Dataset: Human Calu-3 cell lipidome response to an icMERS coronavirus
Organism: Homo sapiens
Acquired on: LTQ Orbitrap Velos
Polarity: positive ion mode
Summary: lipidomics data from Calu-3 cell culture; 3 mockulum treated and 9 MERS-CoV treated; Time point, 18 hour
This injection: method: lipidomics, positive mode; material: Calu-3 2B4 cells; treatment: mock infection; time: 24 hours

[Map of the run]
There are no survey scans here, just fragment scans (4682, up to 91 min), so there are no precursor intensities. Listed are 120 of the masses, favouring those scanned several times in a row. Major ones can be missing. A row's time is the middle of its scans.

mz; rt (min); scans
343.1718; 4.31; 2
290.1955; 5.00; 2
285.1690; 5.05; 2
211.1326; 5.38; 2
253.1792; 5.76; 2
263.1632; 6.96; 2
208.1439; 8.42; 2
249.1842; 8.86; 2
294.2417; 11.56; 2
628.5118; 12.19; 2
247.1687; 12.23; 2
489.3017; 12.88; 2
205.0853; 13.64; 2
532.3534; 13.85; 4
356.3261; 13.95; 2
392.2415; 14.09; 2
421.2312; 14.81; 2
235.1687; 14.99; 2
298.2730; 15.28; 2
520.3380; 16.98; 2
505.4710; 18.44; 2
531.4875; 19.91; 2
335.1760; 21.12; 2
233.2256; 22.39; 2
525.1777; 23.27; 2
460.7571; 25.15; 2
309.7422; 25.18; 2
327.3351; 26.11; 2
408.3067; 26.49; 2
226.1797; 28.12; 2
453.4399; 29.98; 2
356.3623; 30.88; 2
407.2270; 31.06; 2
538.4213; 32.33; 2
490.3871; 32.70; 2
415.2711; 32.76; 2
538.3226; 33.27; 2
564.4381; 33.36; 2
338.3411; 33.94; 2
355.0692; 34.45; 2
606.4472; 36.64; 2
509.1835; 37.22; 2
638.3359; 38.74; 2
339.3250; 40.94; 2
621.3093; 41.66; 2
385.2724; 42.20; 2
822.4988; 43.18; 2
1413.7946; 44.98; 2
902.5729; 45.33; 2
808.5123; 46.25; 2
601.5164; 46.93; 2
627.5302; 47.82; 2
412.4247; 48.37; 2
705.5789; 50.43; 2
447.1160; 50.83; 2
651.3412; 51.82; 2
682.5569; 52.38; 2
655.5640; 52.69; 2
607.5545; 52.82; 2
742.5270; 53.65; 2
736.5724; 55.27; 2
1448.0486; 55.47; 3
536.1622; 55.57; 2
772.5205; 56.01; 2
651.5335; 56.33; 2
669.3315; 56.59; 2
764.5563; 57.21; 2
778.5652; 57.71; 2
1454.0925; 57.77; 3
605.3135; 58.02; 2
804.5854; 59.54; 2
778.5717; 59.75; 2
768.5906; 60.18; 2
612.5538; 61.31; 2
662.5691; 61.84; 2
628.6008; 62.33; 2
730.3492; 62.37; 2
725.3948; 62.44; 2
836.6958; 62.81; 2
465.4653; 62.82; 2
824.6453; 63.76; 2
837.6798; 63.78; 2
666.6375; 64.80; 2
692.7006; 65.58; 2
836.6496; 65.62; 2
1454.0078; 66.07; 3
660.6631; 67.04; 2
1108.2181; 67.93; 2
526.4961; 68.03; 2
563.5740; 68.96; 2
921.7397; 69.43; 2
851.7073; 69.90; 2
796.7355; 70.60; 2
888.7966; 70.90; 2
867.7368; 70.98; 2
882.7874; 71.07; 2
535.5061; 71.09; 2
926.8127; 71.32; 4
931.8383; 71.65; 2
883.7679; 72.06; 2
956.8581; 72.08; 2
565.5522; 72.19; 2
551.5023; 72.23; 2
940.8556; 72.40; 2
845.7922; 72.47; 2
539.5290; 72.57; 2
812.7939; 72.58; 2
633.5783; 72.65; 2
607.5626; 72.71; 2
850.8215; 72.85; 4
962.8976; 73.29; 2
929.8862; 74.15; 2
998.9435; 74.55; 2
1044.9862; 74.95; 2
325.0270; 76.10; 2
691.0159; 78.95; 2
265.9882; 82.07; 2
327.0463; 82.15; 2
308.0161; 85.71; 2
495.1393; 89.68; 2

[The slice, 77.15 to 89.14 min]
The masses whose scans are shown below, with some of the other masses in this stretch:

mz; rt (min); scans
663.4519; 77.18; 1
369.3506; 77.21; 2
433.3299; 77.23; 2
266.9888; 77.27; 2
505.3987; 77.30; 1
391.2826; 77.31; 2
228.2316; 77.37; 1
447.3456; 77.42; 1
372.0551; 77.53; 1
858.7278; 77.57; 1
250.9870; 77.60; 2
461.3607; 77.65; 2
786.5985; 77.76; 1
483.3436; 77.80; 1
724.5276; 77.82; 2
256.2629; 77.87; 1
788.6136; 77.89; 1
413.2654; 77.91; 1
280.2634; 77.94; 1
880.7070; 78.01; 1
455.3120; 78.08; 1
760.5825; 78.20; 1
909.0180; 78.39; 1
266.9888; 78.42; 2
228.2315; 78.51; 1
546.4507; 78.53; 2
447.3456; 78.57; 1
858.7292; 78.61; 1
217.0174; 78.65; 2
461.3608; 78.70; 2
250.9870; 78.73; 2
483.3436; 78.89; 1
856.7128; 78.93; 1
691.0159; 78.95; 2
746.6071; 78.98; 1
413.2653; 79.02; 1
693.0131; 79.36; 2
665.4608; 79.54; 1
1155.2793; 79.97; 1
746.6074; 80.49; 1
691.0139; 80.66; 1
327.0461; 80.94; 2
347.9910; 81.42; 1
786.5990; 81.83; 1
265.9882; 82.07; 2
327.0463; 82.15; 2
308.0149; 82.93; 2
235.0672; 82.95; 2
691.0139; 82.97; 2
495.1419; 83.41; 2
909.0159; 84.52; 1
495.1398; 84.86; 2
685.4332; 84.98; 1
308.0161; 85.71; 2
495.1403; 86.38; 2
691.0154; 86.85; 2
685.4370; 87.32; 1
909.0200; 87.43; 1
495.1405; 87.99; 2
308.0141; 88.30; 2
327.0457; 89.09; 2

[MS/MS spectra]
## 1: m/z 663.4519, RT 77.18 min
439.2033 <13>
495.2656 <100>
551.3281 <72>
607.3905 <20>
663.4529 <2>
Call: [M+H]+ of C42H63O4P; best candidate, uncertain: Tris(2,4-di-tert-butylphenyl)phosphate, CC(C)(C)c1ccc(OP(=O)(Oc2ccc(C(C)(C)C)cc2C(C)(C)C)Oc2ccc(C(C)(C)C)cc2C(C)(C)C)c(C(C)(C)C)c1. Likely class: Organic phosphoric acids and derivatives.
Chance of each structure for C42H63O4P [M+H]+: Tris(2,4-di-tert-butylphenyl)phosphate, CC(C)(C)c1ccc(OP(=O)(Oc2ccc(C(C)(C)C)cc2C(C)(C)C)Oc2ccc(C(C)(C)C)cc2C(C)(C)C)c(C(C)(C)C)c1 0.54 | tris(3,5-ditert-butylphenyl) phosphate, CC(C)(C)c1cc(OP(=O)(Oc2cc(C(C)(C)C)cc(C(C)(C)C)c2)Oc2cc(C(C)(C)C)cc(C(C)(C)C)c2)cc(C(C)(C)C)c1 0.04 | something else 0.42
Annotated peaks: 439.2033 = C26H32O4P+ | 495.2656 = C30H40O4P+ | 551.3281 = C34H48O4P+ | 607.3905 = C38H56O4P+ (C4H8 lost) | 663.4529 = C42H64O4P+ (precursor)

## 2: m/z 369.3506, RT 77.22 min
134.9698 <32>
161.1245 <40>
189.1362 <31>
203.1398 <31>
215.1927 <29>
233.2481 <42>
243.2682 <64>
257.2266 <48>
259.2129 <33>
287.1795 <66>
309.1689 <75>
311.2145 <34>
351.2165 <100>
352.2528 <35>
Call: The ion is C27H45+. A better scan would help confirm this. Some main peaks are unassigned, so the spectrum may be mixed.

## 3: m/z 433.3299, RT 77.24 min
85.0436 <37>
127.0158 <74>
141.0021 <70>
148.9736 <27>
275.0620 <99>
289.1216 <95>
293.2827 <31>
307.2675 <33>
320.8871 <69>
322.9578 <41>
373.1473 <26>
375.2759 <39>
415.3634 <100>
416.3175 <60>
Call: Ion formula probably C27H45O4+. Some main peaks are unassigned, so the spectrum may be mixed.

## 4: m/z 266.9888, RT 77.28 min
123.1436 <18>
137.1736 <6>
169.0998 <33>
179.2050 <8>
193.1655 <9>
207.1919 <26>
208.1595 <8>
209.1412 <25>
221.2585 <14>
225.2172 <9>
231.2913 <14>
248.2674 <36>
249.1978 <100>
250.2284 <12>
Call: Reads as inorganic or metal-containing ion. A better scan would help confirm this.

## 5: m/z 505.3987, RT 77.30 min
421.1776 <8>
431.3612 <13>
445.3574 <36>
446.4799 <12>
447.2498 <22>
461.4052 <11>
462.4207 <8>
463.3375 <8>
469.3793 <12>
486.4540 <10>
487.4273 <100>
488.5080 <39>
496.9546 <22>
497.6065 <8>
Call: Ion formula probably C30H53N2O4+. A better scan would help confirm this.

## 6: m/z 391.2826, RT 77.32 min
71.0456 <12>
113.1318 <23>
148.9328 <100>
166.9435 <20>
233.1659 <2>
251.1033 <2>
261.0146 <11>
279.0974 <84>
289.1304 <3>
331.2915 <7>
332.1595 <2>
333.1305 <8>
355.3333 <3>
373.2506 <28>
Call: Ion formula probably C24H39O4+. Some main peaks are unassigned, so the spectrum may be mixed.

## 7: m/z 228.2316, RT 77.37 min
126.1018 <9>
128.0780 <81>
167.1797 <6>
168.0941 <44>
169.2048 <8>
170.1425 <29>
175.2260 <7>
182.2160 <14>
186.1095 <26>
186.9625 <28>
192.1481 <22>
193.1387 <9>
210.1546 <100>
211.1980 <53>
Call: The ion is C14H30NO+. A better scan would help confirm this. Some main peaks are unassigned, so the spectrum may be mixed.

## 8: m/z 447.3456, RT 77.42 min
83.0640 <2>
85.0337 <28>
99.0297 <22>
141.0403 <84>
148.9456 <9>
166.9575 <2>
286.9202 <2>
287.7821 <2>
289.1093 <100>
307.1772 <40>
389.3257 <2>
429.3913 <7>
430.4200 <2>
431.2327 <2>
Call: Ion formula probably C28H47O4+. A better scan would help confirm this. Some main peaks are unassigned, so the spectrum may be mixed.

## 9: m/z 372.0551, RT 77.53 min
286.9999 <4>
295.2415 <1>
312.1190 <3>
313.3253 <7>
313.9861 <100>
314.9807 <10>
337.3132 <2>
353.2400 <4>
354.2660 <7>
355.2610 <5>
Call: Reads as inorganic or metal-containing ion. A better scan would help confirm this.

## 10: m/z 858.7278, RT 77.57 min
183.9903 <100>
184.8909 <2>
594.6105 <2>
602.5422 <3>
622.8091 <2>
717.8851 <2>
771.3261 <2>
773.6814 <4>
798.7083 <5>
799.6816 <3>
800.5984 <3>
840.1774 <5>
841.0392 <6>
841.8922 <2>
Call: Ion formula probably C50H101NO7P+. This ion alone may not settle the call.

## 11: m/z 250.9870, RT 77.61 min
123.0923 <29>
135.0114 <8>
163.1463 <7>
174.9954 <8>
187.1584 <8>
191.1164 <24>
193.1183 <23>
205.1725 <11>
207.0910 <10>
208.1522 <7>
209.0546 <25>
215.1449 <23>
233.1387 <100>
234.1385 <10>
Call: Reads as inorganic or metal-containing ion. A better scan would help confirm this.

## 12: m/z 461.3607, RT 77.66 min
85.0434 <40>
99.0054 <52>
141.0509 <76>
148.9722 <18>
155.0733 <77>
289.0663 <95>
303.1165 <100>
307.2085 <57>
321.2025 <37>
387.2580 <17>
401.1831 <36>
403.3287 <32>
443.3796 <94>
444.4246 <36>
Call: Ion formula probably C29H49O4+. A better scan would help confirm this. Some main peaks are unassigned, so the spectrum may be mixed.

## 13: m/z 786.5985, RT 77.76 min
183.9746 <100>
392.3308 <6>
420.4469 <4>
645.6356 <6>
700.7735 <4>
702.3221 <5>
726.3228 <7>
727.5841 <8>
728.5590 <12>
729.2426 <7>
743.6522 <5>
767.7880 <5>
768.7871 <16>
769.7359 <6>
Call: Ion formula probably C44H85NO8P+. Some main peaks are unassigned, so the spectrum may be mixed.

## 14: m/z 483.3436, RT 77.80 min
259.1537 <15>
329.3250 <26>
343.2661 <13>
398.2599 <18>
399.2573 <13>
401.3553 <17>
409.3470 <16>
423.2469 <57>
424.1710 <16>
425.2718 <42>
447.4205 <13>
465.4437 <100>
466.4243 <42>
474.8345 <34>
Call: Ion formula probably C29H48NaO4+. This ion alone may not settle the call.

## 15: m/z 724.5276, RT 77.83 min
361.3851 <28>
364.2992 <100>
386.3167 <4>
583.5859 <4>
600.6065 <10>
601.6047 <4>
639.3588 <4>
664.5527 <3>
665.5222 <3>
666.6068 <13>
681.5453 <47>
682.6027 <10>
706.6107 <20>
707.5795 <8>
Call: The ion is C41H75NO7P+. A better scan would help confirm this.

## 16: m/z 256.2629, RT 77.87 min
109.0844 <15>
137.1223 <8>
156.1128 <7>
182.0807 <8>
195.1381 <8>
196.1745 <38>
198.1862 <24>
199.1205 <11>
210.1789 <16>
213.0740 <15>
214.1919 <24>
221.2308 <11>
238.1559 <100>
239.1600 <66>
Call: Ion formula probably C16H34NO+. A better scan would help confirm this. Some main peaks are unassigned, so the spectrum may be mixed.

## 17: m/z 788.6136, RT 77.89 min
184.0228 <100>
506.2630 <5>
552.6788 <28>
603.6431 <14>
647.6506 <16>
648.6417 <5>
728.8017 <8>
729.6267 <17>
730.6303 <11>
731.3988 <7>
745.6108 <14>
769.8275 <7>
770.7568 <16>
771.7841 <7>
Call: Ion formula probably C44H87NO8P+.

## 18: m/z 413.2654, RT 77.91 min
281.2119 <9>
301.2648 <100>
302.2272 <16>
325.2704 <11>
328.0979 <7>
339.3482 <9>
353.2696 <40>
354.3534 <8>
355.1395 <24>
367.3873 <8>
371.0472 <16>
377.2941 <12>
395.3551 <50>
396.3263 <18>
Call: Ion formula probably C24H38NaO4+. A better scan would help confirm this.

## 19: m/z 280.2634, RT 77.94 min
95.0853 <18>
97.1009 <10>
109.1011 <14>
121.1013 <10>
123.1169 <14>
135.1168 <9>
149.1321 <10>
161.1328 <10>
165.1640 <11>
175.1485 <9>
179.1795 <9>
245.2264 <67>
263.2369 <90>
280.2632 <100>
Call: Ion formula probably C18H34NO+.
Annotated peaks: 95.0853 = C7H11+ | 97.1009 = C7H13+ | 109.1011 = C8H13+ | 121.1013 = C9H13+ | 123.1169 = C9H15+ | 135.1168 = C10H15+ | 149.1321 = C11H17+ | 165.1640 = C12H21+ | 179.1795 = C13H23+ | 245.2264 = C18H29+ (H2O + NH3 lost) | 263.2369 = C18H31O+ (NH3 lost) | 280.2632 = C18H34NO+ (precursor)

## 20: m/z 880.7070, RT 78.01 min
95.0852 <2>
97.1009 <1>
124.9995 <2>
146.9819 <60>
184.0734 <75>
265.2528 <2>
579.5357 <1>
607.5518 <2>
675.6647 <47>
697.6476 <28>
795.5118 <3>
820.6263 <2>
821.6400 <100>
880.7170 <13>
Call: Probably PC O-42:1, C50H100NO7P, as [M+Na]+.
Annotated peaks: 146.9819 = C2H5NaO4P+ | 821.6400 = C47H91NaO7P+ (C3H9N lost) | 880.7170 = C50H100NNaO7P+ (precursor)

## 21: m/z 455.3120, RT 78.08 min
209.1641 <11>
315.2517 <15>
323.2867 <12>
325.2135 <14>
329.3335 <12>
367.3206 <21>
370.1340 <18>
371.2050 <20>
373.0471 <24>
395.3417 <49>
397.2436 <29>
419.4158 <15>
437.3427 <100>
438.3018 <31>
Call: Ion formula probably C27H44NaO4+. This ion alone may not settle the call.

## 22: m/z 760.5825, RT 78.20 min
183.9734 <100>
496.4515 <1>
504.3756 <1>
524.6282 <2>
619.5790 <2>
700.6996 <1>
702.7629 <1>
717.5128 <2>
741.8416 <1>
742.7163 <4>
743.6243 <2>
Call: Ion formula probably C42H83NO8P+. A better scan would help confirm this. Some main peaks are unassigned, so the spectrum may be mixed.

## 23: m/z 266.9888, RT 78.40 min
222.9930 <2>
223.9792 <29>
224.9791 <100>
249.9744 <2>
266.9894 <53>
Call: Reads as inorganic or metal-containing ion.

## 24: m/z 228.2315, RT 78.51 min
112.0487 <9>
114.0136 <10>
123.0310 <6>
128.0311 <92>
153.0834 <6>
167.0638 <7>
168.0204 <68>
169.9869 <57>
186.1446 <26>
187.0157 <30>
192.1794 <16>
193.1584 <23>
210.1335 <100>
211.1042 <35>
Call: Ion formula probably C14H30NO+. Some main peaks are unassigned, so the spectrum may be mixed.

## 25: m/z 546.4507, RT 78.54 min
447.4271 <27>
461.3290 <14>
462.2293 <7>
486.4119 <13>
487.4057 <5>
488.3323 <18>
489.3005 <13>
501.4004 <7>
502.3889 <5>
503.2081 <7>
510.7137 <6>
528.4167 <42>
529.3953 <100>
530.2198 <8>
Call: Ion formula probably C34H60NO4+. A better scan would help confirm this.

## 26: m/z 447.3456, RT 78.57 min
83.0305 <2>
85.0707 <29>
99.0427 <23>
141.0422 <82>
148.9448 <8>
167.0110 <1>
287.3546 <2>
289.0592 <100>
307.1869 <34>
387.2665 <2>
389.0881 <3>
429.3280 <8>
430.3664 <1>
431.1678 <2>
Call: Ion formula probably C28H47O4+. A better scan would help confirm this. Some main peaks are unassigned, so the spectrum may be mixed.

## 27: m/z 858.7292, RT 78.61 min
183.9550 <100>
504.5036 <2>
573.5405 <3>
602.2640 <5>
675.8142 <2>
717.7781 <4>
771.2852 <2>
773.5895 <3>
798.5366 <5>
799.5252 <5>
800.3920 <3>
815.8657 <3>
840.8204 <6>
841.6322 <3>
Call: Ion formula probably C50H101NO7P+. This ion alone may not settle the call.

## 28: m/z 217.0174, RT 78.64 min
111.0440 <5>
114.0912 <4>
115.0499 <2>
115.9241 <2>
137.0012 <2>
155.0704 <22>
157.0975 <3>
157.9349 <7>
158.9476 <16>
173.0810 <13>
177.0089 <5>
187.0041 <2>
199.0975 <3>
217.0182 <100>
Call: Low-mass fragments fit 111.0440 C6H7O2+.

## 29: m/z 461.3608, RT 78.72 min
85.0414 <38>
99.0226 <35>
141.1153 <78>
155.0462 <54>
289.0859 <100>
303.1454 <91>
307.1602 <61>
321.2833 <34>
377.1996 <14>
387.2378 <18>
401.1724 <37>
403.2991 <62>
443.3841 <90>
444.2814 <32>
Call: Ion formula probably C29H49O4+. A better scan would help confirm this. Some main peaks are unassigned, so the spectrum may be mixed.

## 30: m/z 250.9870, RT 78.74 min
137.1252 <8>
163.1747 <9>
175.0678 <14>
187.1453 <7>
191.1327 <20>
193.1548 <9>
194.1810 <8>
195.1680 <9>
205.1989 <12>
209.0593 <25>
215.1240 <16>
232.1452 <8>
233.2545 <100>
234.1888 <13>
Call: Reads as inorganic or metal-containing ion. A better scan would help confirm this.

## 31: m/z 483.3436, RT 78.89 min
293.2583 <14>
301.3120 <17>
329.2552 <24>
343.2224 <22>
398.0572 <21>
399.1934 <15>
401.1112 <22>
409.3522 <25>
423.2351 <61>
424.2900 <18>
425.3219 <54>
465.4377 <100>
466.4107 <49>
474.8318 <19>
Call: Ion formula probably C29H48NaO4+. A better scan would help confirm this.

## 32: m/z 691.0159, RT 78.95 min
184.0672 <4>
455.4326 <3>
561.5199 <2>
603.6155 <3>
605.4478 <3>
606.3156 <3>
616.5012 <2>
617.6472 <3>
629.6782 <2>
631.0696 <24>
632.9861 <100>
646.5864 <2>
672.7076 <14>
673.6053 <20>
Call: Reads as inorganic or metal-containing ion. A better scan would help confirm this.

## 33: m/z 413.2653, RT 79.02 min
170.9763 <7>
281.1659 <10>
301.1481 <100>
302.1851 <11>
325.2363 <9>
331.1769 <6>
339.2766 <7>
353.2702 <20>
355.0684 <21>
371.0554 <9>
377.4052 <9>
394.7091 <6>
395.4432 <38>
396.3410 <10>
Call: Ion formula probably C24H38NaO4+.

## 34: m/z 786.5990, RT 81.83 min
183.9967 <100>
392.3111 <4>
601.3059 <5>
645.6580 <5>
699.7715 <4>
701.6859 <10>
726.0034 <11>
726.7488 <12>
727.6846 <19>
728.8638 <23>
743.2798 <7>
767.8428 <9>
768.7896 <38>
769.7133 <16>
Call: Ion formula probably C44H85NO8P+. Some main peaks are unassigned, so the spectrum may be mixed.

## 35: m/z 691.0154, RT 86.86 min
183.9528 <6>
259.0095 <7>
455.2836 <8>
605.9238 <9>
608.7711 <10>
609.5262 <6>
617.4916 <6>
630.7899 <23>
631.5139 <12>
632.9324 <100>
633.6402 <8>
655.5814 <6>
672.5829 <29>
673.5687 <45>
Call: Reads as inorganic or metal-containing ion. A better scan would help confirm this.

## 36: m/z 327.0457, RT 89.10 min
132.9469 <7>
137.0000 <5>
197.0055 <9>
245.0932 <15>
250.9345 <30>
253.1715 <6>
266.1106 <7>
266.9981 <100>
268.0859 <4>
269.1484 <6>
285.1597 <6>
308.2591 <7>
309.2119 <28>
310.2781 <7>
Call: Ion formula probably C13H15N2O4S2+. Some main peaks are unassigned, so the spectrum may be mixed.

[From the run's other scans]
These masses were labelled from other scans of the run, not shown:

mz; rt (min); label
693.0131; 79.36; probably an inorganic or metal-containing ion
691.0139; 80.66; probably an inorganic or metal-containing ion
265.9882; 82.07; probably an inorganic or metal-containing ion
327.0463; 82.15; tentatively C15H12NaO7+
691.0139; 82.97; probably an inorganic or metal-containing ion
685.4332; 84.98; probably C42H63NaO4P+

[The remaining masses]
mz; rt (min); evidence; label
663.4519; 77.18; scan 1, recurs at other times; tentatively Tris(2,4-di-tert-butylphenyl)phosphate, C42H63O4P [M+H]+, usually a lab contaminant (perhaps background, or a peak's tail)
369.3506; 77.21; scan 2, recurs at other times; probably C27H45+ (the spectrum may be mixed) (perhaps background, or a peak's tail)
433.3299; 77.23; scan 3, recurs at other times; tentatively C27H45O4+ (the spectrum may be mixed) (perhaps background, or a peak's tail)
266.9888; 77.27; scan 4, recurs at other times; probably an inorganic or metal-containing ion (perhaps background, or a peak's tail)
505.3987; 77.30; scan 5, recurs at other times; tentatively C30H53N2O4+ (perhaps background, or a peak's tail)
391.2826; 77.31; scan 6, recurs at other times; tentatively C24H39O4+ (the spectrum may be mixed) (perhaps background, or a peak's tail)
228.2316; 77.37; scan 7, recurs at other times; probably C14H30NO+ (the spectrum may be mixed) (perhaps background, or a peak's tail)
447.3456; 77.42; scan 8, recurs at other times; tentatively C28H47O4+ (the spectrum may be mixed) (perhaps background, or a peak's tail)
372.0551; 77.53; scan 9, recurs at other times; probably an inorganic or metal-containing ion (perhaps background, or a peak's tail)
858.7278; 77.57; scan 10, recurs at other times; tentatively C50H101NO7P+ (perhaps background, or a peak's tail)
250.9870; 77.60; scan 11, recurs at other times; probably an inorganic or metal-containing ion (perhaps background, or a peak's tail)
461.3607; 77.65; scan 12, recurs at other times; tentatively C29H49O4+ (the spectrum may be mixed) (perhaps background, or a peak's tail)
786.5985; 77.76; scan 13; tentatively C44H85NO8P+ (the spectrum may be mixed)
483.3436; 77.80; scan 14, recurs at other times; tentatively C29H48NaO4+ (perhaps background, or a peak's tail)
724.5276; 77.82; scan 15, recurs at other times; probably C41H75NO7P+ (perhaps background, or a peak's tail)
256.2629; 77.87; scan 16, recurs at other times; tentatively C16H34NO+ (the spectrum may be mixed) (perhaps background, or a peak's tail)
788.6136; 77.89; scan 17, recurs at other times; tentatively C44H87NO8P+ (perhaps background, or a peak's tail)
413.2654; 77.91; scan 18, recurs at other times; tentatively C24H38NaO4+ (perhaps background, or a peak's tail)
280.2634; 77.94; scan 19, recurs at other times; tentatively C18H34NO+ (perhaps background, or a peak's tail)
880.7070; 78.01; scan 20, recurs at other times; likely PC O-42:1, C50H100NO7P [M+Na]+ (perhaps background, or a peak's tail)
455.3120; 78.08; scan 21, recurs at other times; tentatively C27H44NaO4+ (perhaps background, or a peak's tail)
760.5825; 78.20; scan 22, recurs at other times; tentatively C42H83NO8P+ (the spectrum may be mixed) (perhaps background, or a peak's tail)
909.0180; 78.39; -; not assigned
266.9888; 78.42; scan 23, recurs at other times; probably an inorganic or metal-containing ion (perhaps background, or a peak's tail)
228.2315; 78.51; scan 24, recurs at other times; tentatively C14H30NO+ (the spectrum may be mixed) (perhaps background, or a peak's tail)
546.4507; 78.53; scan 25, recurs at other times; tentatively C34H60NO4+ (perhaps background, or a peak's tail)
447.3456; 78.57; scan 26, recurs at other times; tentatively C28H47O4+ (the spectrum may be mixed) (perhaps background, or a peak's tail)
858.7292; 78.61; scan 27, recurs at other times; tentatively C50H101NO7P+ (perhaps background, or a peak's tail)
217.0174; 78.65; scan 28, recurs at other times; not assigned (perhaps background, or a peak's tail)
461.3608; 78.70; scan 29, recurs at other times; tentatively C29H49O4+ (the spectrum may be mixed) (perhaps background, or a peak's tail)
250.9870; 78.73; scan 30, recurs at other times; probably an inorganic or metal-containing ion (perhaps background, or a peak's tail)
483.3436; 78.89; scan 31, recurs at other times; tentatively C29H48NaO4+ (perhaps background, or a peak's tail)
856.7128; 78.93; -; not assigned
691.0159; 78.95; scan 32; probably an inorganic or metal-containing ion
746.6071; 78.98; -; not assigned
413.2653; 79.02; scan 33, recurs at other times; tentatively C24H38NaO4+ (perhaps background, or a peak's tail)
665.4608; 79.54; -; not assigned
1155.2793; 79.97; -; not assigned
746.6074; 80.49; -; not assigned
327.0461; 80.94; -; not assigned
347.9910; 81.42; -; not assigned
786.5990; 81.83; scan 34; tentatively C44H85NO8P+ (the spectrum may be mixed)
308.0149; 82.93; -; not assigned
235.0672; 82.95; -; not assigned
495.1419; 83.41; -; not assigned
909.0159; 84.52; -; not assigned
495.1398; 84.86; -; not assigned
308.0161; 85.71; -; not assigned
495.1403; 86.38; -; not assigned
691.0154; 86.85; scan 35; probably an inorganic or metal-containing ion
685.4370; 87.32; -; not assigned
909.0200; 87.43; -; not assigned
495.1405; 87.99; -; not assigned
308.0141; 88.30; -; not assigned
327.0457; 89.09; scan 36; tentatively C13H15N2O4S2+ (the spectrum may be mixed)